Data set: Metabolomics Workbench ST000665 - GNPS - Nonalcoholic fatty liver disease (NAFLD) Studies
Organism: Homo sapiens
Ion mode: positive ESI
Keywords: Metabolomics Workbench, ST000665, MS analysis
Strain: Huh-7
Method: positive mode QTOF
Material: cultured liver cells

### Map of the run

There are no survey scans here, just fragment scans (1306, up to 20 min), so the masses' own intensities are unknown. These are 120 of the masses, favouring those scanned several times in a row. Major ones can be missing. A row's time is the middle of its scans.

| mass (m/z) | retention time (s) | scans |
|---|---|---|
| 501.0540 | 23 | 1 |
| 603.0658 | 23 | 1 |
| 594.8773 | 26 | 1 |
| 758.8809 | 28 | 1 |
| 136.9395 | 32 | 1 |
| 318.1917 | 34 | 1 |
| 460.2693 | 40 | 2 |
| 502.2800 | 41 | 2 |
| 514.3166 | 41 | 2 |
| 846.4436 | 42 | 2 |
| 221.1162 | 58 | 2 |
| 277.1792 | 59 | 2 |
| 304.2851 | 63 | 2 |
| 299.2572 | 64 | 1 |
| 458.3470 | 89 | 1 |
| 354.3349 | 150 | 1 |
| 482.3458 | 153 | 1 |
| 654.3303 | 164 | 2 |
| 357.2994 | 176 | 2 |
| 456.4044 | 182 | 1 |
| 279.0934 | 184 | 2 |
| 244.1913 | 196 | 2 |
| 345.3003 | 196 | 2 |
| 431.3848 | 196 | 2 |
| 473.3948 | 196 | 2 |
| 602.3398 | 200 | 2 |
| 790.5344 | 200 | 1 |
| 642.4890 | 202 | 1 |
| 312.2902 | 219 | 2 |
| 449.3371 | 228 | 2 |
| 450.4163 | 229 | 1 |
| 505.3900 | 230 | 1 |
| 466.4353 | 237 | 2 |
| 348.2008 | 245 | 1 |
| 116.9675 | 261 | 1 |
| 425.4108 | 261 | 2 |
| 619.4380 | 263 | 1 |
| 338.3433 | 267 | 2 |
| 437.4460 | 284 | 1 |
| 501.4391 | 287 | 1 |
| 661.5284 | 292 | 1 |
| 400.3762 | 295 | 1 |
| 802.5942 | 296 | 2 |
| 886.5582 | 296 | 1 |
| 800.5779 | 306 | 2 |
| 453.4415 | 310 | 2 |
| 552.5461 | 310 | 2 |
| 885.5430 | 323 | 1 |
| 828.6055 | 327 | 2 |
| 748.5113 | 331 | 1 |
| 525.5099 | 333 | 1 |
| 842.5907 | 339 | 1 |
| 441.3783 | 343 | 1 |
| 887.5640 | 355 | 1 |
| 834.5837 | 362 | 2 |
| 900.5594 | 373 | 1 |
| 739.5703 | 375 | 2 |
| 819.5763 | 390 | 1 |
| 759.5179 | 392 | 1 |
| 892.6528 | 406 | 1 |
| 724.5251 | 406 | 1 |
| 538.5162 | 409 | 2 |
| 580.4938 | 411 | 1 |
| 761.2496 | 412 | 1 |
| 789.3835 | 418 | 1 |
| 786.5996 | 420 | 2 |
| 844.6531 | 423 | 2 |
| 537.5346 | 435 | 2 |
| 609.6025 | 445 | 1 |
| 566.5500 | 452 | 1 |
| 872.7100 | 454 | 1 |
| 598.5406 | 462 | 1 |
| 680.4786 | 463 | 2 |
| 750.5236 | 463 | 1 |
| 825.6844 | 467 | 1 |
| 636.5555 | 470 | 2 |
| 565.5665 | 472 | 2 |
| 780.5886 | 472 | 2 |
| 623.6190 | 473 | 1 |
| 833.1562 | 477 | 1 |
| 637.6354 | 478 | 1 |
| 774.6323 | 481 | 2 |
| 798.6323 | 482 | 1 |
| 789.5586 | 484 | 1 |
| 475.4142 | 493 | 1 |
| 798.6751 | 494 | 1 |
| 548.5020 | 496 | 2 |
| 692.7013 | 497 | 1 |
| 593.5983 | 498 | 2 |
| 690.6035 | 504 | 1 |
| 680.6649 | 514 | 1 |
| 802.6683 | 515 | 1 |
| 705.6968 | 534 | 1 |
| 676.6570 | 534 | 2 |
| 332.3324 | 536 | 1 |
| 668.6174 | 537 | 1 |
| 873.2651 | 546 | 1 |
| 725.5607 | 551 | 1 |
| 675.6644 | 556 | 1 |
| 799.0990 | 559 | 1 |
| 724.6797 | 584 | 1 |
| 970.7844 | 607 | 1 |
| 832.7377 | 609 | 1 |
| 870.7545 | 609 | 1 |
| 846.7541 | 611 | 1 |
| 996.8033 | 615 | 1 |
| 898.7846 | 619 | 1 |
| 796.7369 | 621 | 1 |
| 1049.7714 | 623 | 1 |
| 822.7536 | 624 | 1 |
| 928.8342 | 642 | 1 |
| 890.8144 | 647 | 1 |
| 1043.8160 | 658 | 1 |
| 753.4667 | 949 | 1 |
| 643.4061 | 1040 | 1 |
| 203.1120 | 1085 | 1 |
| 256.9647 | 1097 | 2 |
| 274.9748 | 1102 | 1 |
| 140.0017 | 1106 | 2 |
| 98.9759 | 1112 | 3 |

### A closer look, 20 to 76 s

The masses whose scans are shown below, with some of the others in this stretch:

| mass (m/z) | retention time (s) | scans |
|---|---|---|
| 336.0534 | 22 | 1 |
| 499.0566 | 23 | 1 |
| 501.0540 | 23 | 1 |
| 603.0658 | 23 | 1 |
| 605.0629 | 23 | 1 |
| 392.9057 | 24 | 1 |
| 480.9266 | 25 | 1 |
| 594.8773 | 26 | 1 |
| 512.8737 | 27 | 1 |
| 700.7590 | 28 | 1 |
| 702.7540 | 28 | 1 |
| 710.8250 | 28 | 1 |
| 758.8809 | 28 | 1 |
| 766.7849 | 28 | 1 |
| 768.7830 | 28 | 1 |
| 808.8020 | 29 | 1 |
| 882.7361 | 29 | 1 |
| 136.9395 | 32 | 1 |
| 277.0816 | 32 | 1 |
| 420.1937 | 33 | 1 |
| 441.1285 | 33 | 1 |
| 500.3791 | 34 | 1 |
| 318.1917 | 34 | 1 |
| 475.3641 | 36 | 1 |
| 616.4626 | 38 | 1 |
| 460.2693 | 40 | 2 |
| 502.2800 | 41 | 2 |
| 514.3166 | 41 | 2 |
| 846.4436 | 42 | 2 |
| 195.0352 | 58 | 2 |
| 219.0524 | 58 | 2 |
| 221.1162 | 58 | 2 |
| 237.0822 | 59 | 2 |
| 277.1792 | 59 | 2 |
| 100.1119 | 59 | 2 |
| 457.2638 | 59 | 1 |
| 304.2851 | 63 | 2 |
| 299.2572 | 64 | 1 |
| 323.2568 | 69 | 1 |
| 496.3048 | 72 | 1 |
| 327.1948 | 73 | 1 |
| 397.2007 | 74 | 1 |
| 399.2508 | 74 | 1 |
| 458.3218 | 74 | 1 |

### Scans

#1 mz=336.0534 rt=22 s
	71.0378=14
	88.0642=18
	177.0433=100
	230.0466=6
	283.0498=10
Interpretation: Likely metal adduct ion. Estimated probability 0.55.

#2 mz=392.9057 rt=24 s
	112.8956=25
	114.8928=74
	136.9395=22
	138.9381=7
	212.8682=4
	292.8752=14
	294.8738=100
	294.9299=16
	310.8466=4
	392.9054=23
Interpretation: Likely inorganic or metal-containing ion. Estimated probability 0.80.

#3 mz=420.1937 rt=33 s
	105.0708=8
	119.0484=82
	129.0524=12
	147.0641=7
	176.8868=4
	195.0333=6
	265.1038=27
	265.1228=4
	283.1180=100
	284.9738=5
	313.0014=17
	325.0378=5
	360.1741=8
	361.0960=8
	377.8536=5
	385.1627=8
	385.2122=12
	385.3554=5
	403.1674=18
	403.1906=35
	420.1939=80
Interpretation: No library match. Tentative formulas, best first: C21H27FN3O5+, score 0.77. If right, neutral C21H26FN3O5, [M+H]+. If C21H27FN3O5+: fragments: 403.1674 C21H24FN2O5+, 265.1038 C18H14FO+, 119.0484 C8H7O+. Neutral losses: NH3 to 403.1674.

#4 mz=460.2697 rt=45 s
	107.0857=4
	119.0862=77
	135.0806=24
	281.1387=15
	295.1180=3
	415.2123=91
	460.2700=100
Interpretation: Tentative composition C26H38NO6+. Estimated probability 0.59.
Fragment ions: 107.0857 = C8H11+ | 119.0862 = C9H11+ | 135.0806 = C9H11O+ | 281.1387 = C15H21O5+ | 415.2123 = C24H31O6+ (loss of C2H7N) | 460.2700 = precursor

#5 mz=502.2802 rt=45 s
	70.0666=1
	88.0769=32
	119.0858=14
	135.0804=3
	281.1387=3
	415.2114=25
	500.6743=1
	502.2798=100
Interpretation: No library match. Tentative formulas, best first: C28H40NO7+, score 0.46. Low-mass fragments fit 119.0858 C9H11+, 88.0769 C4H10NO+.

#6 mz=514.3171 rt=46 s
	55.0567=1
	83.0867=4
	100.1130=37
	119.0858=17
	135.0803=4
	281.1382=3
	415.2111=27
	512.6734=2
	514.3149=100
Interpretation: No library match. Tentative formulas, best first: C30H44NO6+, score 0.32. Low-mass fragments fit 119.0858 C9H11+, 100.1130 C6H14N+, 83.0867 C6H11+.

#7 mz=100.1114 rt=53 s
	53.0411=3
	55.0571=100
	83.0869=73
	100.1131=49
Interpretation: Tentative composition C6H14N+. A better scan would help confirm this.

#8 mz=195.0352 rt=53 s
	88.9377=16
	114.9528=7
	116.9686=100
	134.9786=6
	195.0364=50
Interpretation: Likely inorganic or metal-containing ion. Estimated probability 0.80.

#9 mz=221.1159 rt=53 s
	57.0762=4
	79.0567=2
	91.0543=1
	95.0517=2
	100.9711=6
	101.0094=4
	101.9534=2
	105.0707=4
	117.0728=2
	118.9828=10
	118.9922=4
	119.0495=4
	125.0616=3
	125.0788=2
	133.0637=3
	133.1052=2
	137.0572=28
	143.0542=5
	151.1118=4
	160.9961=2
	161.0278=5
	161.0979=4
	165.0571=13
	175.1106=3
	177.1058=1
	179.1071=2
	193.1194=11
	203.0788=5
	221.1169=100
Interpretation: Ion formula C13H17O3+; adduct and structure open. A better scan would help confirm this.

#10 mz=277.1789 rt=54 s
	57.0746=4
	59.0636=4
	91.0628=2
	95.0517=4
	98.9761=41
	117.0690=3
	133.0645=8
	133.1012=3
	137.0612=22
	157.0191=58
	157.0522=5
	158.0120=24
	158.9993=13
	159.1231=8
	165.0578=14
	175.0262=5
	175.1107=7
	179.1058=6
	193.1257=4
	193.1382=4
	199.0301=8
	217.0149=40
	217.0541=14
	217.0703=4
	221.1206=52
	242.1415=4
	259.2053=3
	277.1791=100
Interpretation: Tentative composition C17H25O3+. A better scan would help confirm this. Much of the strong signal is not assigned to this ion.

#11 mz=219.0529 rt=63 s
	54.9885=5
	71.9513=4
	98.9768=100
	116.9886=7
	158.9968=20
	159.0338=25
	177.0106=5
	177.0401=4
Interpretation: Likely metal adduct ion. Estimated probability 0.60.

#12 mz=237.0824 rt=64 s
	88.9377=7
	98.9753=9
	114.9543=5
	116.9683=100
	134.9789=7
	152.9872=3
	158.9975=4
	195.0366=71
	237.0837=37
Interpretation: Likely inorganic or metal-containing ion. Estimated probability 0.93.

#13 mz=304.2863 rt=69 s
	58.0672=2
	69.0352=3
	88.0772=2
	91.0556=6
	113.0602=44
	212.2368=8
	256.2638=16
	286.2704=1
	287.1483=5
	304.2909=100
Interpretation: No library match. Tentative formulas, best first: C17H38NO3+, score 0.34.

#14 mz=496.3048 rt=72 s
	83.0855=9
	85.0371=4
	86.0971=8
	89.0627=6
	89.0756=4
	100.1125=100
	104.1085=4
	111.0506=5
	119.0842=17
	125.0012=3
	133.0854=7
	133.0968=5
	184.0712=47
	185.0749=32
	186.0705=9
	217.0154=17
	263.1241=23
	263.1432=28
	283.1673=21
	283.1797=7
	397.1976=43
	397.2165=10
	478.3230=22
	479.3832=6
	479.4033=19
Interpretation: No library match. Formula: undetermined. Low-mass fragments fit 133.0968 C5H13N2O2+, 100.1125 C6H14N+, 86.0971 C5H12N+, 83.0855 C6H11+.

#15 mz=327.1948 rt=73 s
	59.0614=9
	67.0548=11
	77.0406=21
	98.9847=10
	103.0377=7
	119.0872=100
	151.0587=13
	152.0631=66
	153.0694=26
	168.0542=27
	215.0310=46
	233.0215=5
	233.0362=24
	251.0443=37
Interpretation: Tentative composition C21H27O3+. This spectrum alone may not be enough to confirm it.

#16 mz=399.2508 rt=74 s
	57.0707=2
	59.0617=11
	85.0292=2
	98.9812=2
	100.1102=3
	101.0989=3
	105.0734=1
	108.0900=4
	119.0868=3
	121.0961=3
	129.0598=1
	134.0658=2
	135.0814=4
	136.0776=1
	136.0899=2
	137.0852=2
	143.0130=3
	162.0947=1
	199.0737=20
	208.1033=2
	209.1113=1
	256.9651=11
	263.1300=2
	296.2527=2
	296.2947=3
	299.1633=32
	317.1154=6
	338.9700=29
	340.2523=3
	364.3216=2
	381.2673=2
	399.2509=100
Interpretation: Tentatively Tri(butoxyethyl)phosphate, CCCCOCCOP(=O)(OCCOCCCC)OCCOCCCC (C18H39O7P, [M+H]+).

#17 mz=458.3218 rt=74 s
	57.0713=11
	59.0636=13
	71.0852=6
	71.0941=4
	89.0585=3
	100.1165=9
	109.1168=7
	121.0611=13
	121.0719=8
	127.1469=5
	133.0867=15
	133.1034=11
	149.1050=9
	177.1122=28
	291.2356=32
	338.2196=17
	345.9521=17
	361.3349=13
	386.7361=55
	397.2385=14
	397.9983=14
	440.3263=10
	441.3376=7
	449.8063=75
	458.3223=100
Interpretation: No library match. Formula: undetermined. Low-mass fragments fit 133.0867 C6H13O3+, 71.0852 C5H11+. Often a marker: 133.0867 (polyethylene glycol unit); isomers are possible.

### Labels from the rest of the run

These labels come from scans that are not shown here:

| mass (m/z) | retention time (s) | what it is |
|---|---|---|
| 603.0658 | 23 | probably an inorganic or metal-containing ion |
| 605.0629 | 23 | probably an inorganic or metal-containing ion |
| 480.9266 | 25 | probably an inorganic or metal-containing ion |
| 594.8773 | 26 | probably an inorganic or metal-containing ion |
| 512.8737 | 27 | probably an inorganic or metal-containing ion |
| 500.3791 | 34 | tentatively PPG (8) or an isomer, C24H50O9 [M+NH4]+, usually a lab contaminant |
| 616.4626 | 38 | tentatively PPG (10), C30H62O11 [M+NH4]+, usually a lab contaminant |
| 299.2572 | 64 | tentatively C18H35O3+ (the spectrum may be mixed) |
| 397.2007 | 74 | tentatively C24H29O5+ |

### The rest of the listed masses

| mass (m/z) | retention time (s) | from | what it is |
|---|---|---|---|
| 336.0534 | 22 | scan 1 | probably a metal adduct ion |
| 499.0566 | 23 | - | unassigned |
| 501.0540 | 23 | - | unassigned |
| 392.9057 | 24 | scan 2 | probably an inorganic or metal-containing ion |
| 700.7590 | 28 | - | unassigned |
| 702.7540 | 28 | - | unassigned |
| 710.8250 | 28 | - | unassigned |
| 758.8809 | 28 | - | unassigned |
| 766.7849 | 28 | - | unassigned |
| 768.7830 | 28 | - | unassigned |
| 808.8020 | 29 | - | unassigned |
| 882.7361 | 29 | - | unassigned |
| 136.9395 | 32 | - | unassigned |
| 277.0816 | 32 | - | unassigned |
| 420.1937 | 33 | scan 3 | unassigned |
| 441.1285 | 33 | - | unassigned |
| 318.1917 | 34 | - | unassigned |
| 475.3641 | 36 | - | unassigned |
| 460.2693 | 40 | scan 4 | tentatively C26H38NO6+ |
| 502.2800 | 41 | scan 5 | unassigned |
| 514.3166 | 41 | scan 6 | unassigned |
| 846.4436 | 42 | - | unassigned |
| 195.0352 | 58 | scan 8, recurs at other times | probably an inorganic or metal-containing ion (perhaps background, or a peak's tail) |
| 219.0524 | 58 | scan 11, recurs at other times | probably a metal adduct ion (perhaps background, or a peak's tail) |
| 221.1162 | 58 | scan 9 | probably C13H17O3+ |
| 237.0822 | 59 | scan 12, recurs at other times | probably an inorganic or metal-containing ion (perhaps background, or a peak's tail) |
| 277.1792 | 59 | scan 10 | tentatively C17H25O3+ (the spectrum may be mixed) |
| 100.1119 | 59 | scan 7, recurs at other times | tentatively C6H14N+ (perhaps background, or a peak's tail) |
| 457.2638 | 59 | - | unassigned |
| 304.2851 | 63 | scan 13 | unassigned |
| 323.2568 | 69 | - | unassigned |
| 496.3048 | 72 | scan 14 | unassigned |
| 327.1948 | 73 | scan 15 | tentatively C21H27O3+ |
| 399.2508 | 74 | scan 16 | tentatively Tri(butoxyethyl)phosphate, C18H39O7P [M+H]+, usually a lab contaminant |
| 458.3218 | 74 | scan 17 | unassigned |